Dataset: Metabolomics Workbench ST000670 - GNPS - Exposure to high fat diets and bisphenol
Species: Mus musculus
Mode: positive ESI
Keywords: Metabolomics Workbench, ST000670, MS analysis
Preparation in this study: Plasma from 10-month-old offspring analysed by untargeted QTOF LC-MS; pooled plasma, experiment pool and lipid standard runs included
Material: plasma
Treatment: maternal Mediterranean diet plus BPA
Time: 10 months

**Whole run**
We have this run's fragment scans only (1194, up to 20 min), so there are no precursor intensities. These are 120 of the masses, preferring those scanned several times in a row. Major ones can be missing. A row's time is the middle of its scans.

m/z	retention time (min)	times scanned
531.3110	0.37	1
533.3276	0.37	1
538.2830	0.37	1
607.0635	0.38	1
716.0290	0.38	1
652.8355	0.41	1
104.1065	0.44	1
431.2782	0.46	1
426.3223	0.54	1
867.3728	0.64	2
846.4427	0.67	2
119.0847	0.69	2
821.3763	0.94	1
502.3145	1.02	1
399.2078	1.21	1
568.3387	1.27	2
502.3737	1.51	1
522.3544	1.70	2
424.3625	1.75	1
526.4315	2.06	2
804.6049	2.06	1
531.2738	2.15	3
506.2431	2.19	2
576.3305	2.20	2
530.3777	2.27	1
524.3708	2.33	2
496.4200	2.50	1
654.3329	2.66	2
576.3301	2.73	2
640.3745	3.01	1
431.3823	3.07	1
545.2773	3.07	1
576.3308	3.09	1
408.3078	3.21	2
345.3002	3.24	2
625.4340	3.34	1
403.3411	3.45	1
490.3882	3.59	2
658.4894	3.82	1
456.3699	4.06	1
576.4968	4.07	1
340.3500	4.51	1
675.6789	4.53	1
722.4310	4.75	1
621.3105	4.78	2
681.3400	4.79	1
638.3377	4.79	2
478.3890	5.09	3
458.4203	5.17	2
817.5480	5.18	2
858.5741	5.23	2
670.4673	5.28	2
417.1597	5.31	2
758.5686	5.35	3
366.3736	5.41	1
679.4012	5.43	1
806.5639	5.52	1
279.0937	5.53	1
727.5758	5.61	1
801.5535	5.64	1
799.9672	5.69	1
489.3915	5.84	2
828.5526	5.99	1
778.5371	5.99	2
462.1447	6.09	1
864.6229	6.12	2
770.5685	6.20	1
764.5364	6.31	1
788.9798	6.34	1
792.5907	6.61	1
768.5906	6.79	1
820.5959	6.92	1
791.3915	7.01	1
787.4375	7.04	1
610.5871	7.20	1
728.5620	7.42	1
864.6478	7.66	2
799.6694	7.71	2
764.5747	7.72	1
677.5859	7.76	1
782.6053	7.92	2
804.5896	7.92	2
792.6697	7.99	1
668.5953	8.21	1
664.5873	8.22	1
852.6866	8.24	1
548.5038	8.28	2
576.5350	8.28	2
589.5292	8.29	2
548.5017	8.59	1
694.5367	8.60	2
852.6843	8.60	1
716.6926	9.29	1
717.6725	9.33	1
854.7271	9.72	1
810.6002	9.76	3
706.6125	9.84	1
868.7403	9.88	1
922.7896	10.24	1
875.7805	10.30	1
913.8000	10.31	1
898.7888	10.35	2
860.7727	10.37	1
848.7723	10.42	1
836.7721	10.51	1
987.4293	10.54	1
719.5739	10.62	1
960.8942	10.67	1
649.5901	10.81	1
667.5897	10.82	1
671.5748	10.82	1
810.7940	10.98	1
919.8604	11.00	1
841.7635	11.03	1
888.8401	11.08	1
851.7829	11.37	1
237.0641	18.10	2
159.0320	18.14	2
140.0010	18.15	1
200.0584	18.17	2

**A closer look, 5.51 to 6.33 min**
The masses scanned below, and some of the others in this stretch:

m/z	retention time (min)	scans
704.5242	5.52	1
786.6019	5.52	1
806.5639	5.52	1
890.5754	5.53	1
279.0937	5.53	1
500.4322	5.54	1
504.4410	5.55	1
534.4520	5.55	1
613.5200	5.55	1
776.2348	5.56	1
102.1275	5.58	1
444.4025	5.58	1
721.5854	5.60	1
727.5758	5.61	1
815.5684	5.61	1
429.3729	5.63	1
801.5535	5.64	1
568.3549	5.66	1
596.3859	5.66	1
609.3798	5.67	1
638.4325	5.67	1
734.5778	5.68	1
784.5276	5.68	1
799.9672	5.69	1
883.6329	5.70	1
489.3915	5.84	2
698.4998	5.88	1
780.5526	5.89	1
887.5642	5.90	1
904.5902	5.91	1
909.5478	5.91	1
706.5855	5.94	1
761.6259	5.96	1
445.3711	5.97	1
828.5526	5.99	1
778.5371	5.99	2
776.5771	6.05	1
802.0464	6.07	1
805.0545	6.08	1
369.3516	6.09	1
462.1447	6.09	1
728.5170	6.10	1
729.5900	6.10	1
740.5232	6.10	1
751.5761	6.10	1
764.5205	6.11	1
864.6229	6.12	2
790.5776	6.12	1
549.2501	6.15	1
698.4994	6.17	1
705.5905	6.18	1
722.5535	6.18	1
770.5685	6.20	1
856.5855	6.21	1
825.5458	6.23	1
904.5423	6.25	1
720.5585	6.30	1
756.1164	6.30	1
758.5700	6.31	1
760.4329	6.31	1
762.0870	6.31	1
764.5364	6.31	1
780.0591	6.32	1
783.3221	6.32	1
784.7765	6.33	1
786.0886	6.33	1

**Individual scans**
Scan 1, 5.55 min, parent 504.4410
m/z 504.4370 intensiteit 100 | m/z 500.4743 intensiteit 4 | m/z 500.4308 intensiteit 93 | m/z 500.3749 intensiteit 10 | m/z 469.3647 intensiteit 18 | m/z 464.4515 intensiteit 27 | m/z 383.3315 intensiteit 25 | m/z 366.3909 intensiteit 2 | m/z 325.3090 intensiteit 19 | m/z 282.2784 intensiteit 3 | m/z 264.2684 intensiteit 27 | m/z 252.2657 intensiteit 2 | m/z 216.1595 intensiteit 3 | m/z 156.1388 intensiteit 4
The ion is C30H59NNaO3+. This ion alone may not settle the call. Some main peaks are unassigned, so the spectrum may be mixed.

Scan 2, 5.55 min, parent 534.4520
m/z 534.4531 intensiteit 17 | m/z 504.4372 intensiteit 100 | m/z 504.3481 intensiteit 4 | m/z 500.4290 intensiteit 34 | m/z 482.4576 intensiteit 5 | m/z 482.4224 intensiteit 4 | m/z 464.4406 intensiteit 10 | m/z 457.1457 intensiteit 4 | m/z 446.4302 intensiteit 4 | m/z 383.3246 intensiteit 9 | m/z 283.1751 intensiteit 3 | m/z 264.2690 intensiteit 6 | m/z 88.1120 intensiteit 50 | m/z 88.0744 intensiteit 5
Ion formula probably C33H60NO4+. This scan alone may not settle the call.
Annotated peaks: 88.0744: C4H10NO+ | 88.1120: C5H14N+ | 264.2690: C18H34N+ | 482.4224: C29H56NO4+ | 504.4372: C32H58NO3+ | 534.4531: C33H60NO4+ (precursor)

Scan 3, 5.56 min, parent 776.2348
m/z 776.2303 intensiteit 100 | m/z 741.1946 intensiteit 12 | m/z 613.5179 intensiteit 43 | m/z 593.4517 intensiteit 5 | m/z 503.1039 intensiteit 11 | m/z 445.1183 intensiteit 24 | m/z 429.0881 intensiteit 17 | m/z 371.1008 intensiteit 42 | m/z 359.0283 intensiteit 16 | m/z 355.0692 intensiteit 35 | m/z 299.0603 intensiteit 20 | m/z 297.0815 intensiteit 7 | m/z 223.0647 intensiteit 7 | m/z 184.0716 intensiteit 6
Reads as siloxane background ion. This scan alone may not settle the call.

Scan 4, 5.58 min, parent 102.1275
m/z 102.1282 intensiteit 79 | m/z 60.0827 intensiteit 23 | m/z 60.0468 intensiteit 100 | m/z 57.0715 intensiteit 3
Ion formula probably C6H16N+. Some main peaks are unassigned, so the spectrum may be mixed.

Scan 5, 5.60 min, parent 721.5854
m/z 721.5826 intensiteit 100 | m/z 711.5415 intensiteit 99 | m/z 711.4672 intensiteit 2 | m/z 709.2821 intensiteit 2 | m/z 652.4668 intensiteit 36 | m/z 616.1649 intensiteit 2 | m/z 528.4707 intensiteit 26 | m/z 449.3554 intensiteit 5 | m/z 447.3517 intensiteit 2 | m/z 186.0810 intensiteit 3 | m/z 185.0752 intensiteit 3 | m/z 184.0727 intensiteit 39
Ion formula probably C39H82N2O7P+. This scan alone may not settle the call.

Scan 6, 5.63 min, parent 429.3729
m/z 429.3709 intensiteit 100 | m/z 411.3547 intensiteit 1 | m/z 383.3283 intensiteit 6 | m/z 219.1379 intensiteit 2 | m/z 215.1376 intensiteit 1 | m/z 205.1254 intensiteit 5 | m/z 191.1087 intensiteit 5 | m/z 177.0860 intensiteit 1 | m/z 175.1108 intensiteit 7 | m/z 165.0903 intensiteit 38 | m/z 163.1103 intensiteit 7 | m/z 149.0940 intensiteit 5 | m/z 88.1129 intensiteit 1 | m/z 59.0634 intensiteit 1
Ion formula probably C29H49O2+. The call may need more than this one scan.
Annotated peaks: 165.0903: C10H13O2+ | 175.1108: C12H15O+ | 219.1379: C14H19O2+ | 383.3283: C27H43O+ | 429.3709: C29H49O2+ (precursor)
Ranked candidates for C29H48O2 [M+H]+: CCC(CCC(C)C1CCC2C3C(=O)C=C4CC(O)CCC4(C)C3CCC12C)C(C)C (22%) | Stigmastane-3,6-dione, CCC(CCC(C)C1CCC2C3CC(=O)C4CC(=O)CCC4(C)C3CCC12C)C(C)C (3%) | CCC(CCC(C)C1CCC2C3C(C=O)=C4CC(O)CCC4(C)C3CCC12C)C(C)C (3%) | not listed (72%)

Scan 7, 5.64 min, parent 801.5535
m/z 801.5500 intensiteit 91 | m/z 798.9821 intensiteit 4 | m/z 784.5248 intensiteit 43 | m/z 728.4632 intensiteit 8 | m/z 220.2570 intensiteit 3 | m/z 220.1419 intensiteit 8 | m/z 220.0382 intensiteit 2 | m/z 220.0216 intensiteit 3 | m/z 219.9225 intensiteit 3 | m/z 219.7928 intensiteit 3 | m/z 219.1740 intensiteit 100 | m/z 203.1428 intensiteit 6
[M+NH4]+ of C48H69N3O6; best candidate, uncertain: Irganox 3114, CC(C)(C)c1cc(Cn2c(=O)n(Cc3cc(C(C)(C)C)c(O)c(C(C)(C)C)c3)c(=O)n(Cc3cc(C(C)(C)C)c(O)c(C(C)(C)C)c3)c2=O)cc(C(C)(C)C)c1O. Likely class: Benzene and substituted derivatives.
Annotated peaks: 203.1428: C14H19O+ | 219.1740: C15H23O+ | 728.4632: C44H62N3O6+ | 784.5248: C48H70N3O6+ | 801.5500: C48H73N4O6+ (precursor)
Ranked candidates for C48H69N3O6 [M+NH4]+: Irganox 3114, CC(C)(C)c1cc(Cn2c(=O)n(Cc3cc(C(C)(C)C)c(O)c(C(C)(C)C)c3)c(=O)n(Cc3cc(C(C)(C)C)c(O)c(C(C)(C)C)c3)c2=O)cc(C(C)(C)C)c1O (66%) | not listed (34%)

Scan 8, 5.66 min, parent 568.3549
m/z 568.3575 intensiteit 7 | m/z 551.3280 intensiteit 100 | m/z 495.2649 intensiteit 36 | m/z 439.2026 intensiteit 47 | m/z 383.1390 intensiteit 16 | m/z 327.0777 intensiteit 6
Ion C34H51NO4P+, likely [M+NH4]+ of C34H47O4P; structure open.
Annotated peaks: 327.0777: C18H16O4P+ | 383.1390: C22H24O4P+ | 439.2026: C26H32O4P+ | 495.2649: C30H40O4P+ | 551.3280: C34H48O4P+ | 568.3575: C34H51NO4P+ (precursor)
Ranked candidates for C34H47O4P [M+NH4]+: bis(2,4-ditert-butylphenyl) phenyl phosphate, CC(C)(C)c1ccc(OP(=O)(Oc2ccccc2)Oc2ccc(C(C)(C)C)cc2C(C)(C)C)c(C(C)(C)C)c1 (22%) | CC(C)(C)c1ccc(OP(=O)(Oc2ccc(C(C)(C)C)cc2)Oc2ccc(C(C)(C)C)cc2C(C)(C)C)cc1 (in silico) (12%) | not listed (66%)

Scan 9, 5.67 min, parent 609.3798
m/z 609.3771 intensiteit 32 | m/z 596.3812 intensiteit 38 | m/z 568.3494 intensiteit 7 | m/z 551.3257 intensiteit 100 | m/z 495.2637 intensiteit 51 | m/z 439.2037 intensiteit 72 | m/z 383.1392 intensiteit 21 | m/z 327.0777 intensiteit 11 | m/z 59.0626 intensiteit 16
Ion formula probably C36H54N2O4P+. This ion alone may not settle the call.
Annotated peaks: 383.1392: C22H24O4P+ | 439.2037: C26H32O4P+ | 495.2637: C30H40O4P+ | 551.3257: C34H48O4P+ | 609.3771: C36H54N2O4P+ (precursor)

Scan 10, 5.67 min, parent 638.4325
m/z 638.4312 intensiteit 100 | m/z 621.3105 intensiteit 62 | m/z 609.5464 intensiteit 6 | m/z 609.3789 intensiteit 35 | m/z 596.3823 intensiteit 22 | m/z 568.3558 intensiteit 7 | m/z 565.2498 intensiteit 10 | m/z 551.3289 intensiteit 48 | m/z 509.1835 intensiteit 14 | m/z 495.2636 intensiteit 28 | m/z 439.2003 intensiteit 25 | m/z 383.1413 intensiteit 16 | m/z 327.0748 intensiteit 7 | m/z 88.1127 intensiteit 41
Precursor loses C3H6 to 596.3823. Fragments with one fitting formula: 88.1127 C5H14N+.

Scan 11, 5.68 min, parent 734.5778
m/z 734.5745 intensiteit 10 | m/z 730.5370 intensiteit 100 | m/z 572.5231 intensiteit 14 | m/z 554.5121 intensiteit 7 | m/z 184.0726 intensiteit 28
Ion formula probably C40H80NO10+. This scan alone may not settle the call. Some main peaks are unassigned, so the spectrum may be mixed.

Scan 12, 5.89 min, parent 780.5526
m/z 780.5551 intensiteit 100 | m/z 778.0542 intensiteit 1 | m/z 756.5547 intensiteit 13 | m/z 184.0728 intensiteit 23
Ion C44H79NO8P+, likely [M+H]+ of C44H78NO8P; structure open.
Annotated peaks: 184.0728: C5H15NO4P+ | 780.5551: C44H79NO8P+ (precursor)

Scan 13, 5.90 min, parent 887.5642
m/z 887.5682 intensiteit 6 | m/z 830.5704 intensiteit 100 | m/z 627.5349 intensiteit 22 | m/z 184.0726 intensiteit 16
Ion formula probably C47H84O13P+.

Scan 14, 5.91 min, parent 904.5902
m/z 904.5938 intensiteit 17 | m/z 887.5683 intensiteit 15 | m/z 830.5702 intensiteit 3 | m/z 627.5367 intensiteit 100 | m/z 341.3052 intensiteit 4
The ion is C47H87NO13P+. Likely class: Glycerophospholipids.
Annotated peaks: 341.3052: C21H41O3+ | 887.5683: C47H84O13P+ | 904.5938: C47H87NO13P+ (precursor)

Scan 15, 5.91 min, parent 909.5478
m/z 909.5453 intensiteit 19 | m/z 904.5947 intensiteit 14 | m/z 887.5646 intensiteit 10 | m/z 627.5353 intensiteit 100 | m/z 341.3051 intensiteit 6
[M+Na]+ of PI 38:4, C47H83O13P. This ion alone may not settle the call.
Annotated peaks: 341.3051: C21H41O3+ | 909.5453: C47H83NaO13P+ (precursor)

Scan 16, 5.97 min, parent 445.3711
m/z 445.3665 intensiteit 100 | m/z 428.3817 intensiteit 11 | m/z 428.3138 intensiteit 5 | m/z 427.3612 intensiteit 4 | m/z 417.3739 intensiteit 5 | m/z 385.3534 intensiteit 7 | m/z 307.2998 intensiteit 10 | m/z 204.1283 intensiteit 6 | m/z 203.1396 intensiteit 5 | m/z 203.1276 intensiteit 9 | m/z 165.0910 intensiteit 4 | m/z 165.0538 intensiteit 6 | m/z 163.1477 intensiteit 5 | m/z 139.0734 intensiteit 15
The ion is C29H49O3+. This scan alone may not settle the call.

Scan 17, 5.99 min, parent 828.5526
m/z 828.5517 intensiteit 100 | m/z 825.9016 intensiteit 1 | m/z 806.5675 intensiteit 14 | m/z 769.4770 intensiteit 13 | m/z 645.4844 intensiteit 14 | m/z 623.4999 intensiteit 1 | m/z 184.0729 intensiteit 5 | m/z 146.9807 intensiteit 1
Ion formula probably C46H80NNaO8P+.
Annotated peaks: 146.9807: C2H5NaO4P+ | 769.4770: C43H71NaO8P+ | 828.5517: C46H80NNaO8P+ (precursor)

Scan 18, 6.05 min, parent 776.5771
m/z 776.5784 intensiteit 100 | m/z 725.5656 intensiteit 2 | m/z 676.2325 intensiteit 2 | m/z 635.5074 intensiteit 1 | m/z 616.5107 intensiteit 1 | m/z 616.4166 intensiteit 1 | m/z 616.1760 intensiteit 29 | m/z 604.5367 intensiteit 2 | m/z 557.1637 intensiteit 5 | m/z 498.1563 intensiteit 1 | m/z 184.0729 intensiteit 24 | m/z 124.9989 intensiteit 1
Ion formula probably C42H83NO9P+. This scan alone may not settle the call.

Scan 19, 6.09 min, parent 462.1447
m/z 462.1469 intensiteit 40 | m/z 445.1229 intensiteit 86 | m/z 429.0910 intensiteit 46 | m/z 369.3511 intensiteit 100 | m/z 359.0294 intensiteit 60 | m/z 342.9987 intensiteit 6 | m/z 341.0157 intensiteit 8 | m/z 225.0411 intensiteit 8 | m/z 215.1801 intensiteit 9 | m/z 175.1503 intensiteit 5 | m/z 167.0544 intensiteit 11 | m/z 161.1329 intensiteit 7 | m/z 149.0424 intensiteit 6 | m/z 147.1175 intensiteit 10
Reads as siloxane background ion.

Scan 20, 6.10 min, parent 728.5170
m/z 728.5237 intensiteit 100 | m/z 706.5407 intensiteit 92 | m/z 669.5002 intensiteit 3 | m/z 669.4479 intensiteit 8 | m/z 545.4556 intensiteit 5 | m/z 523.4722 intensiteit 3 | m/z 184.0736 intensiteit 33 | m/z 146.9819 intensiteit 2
Ion formula probably C38H76NNaO8P+. This ion alone may not settle the call.

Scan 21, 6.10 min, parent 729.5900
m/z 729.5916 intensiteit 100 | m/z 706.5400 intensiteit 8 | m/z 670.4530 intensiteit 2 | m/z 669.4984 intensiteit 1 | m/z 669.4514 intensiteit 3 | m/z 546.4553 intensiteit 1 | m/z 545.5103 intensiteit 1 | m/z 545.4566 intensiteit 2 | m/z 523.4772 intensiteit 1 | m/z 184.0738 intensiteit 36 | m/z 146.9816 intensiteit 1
[M+H]+ of SM 36:2;O2, C41H81N2O6P.
Annotated peaks: 184.0738: C5H15NO4P+ | 729.5916: C41H82N2O6P+ (precursor)

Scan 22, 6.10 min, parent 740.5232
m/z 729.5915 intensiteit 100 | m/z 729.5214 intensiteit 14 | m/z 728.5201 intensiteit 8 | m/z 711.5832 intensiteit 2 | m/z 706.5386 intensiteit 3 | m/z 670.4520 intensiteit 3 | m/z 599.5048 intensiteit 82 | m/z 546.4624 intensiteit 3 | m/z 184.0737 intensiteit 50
The ion is C41H75NO8P+. Likely class: Glycerophospholipids.
Annotated peaks: 184.0737: C5H15NO4P+ | 599.5048: C39H67O4+

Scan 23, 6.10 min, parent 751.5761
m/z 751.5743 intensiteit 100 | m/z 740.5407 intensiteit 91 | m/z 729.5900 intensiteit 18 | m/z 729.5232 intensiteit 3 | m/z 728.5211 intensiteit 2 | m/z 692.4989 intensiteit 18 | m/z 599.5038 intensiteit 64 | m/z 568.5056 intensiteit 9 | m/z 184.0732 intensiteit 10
Elutes with scan 21, and together they fit one molecule, C41H81N2O6P, as [M+H]+ there and [M+Na]+ here. So this ion is probably C41H81N2NaO6P+.

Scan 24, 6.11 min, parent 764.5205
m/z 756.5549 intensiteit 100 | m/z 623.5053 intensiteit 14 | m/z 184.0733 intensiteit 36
The ion is C43H75NO8P+. Some main peaks are unassigned, so the spectrum may be mixed.

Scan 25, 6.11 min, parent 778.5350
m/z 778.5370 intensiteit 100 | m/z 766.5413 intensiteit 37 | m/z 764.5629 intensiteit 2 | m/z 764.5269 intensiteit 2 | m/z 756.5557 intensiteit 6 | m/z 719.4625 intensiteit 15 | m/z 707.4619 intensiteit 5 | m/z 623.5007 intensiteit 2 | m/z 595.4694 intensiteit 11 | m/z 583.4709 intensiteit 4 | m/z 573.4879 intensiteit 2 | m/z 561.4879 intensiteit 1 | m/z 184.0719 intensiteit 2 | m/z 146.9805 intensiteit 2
Ion formula probably C42H78NNaO8P+.

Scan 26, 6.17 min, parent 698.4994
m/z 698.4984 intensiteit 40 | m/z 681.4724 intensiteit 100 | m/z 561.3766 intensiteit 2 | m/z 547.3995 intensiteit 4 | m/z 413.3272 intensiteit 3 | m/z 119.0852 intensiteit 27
Ion formula probably C42H68NO7+.
Annotated peaks: 119.0852: C9H11+ | 681.4724: C42H65O7+ | 698.4984: C42H68NO7+ (precursor)
Ranked candidates for C42H64O7 [M+NH4]+: CCCCCCCCCCCCCCCCCC(=O)OCC(O)C1OC(c2ccc(C)c(C)c2)OC2COC(c3ccc(C)c(C)c3)OC21 (14%) | not listed (86%)

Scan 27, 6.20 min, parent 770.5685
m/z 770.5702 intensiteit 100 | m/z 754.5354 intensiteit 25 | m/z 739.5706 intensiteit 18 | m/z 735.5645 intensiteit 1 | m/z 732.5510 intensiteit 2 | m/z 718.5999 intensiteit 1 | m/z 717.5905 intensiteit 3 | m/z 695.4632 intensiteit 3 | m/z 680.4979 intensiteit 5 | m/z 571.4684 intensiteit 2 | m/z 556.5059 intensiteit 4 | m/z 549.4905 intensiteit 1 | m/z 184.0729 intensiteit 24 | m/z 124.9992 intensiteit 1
Ion formula probably C43H81NO8P+. Likely class: Glycerophospholipids.
Annotated peaks: 184.0729: C5H15NO4P+ | 549.4905: C35H65O4+ | 556.5059: C37H66NO2+ | 571.4684: C37H63O4+ | 680.4979: C39H71NO6P+ | 732.5510: C40H79NO8P+ | 754.5354: C42H77NO8P+ | 770.5702: C43H81NO8P+ (precursor)

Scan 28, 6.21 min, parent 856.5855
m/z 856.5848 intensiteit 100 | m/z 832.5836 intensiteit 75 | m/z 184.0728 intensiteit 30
Ion formula probably C50H83NO8P+. This scan alone may not settle the call.

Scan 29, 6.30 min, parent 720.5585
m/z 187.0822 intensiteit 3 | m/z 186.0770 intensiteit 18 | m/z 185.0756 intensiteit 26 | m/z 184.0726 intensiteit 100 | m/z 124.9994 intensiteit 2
phosphatidylcholine; PC 31:0; C39H78NO8P; [M+H]+.
Annotated peaks: 184.0726: C5H15NO4P+

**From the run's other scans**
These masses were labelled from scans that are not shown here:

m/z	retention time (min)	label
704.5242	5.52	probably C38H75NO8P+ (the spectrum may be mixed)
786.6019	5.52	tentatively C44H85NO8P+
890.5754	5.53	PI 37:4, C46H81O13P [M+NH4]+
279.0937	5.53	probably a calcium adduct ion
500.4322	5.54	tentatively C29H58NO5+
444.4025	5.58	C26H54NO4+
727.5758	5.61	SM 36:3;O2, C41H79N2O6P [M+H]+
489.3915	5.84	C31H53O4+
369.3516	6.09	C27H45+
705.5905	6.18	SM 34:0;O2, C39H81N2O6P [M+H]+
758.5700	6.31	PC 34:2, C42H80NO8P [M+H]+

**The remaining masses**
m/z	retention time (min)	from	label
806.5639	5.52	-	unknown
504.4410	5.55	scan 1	probably C30H59NNaO3+ (the spectrum may be mixed)
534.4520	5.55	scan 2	tentatively C33H60NO4+
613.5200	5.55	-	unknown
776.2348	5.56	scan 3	probably a siloxane background ion
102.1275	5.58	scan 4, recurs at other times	tentatively C6H16N+ (the spectrum may be mixed) (perhaps background, or a peak's tail)
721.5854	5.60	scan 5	tentatively C39H82N2O7P+
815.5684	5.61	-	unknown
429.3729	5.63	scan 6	tentatively C29H49O2+
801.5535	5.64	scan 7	tentatively Irganox 3114, C48H69N3O6 [M+NH4]+, usually a lab contaminant
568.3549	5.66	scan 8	probably C34H47O4P [M+NH4]+
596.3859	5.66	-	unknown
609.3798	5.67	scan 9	tentatively C36H54N2O4P+
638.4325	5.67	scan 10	unknown
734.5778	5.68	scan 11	tentatively C40H80NO10+ (the spectrum may be mixed)
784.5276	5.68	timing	probably [M+H]+ of the molecule that gives 801.5535 (tentatively Irganox 3114), usually a lab contaminant
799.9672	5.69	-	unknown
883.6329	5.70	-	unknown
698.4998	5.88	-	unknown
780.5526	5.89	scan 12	probably C44H78NO8P [M+H]+
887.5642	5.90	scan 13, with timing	probably [M+H]+ of the molecule that gives 909.5478 (likely PI 38:4)
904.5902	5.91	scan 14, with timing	probably [M+NH4]+ of the molecule that gives 909.5478 (likely PI 38:4)
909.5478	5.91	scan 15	likely PI 38:4, C47H83O13P [M+Na]+
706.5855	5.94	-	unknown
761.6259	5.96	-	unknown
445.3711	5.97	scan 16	probably C29H49O3+
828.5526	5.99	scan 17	tentatively C46H80NNaO8P+
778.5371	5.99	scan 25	tentatively C42H78NNaO8P+
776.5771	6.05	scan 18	tentatively C42H83NO9P+
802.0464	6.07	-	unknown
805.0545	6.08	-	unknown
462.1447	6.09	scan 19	probably a siloxane background ion
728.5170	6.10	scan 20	tentatively C38H76NNaO8P+
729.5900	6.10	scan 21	SM 36:2;O2, C41H81N2O6P [M+H]+
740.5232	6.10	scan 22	C41H75NO8P+
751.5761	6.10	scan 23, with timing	probably [M+Na]+ of the molecule that gives 729.5900 (SM 36:2;O2)
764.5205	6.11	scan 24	probably C43H75NO8P+ (the spectrum may be mixed)
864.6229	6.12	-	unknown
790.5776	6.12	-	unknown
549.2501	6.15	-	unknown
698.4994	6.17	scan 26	tentatively C42H68NO7+
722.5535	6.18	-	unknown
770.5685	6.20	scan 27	tentatively C43H81NO8P+
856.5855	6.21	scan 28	tentatively C50H83NO8P+
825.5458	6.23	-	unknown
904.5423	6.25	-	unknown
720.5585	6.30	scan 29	PC 31:0, C39H78NO8P [M+H]+
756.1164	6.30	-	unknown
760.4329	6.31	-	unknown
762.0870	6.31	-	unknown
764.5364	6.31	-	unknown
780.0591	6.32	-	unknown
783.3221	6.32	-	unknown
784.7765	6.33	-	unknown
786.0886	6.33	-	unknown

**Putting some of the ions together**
- At 5.64 min, 2 masses probably come from one molecule, tentatively Irganox 3114 (C48H69N3O6), usually a lab contaminant: 801.5535 [M+NH4]+ and 784.5276 [M+H]+.
- At 5.91 min, 3 masses probably come from one molecule, likely PI 38:4 (C47H83O13P): 909.5478 [M+Na]+, 887.5642 [M+H]+ and 904.5902 [M+NH4]+.
- At 6.10 min, 2 masses probably come from one molecule, SM 36:2;O2 (C41H81N2O6P): 729.5900 [M+H]+ and 751.5761 [M+Na]+.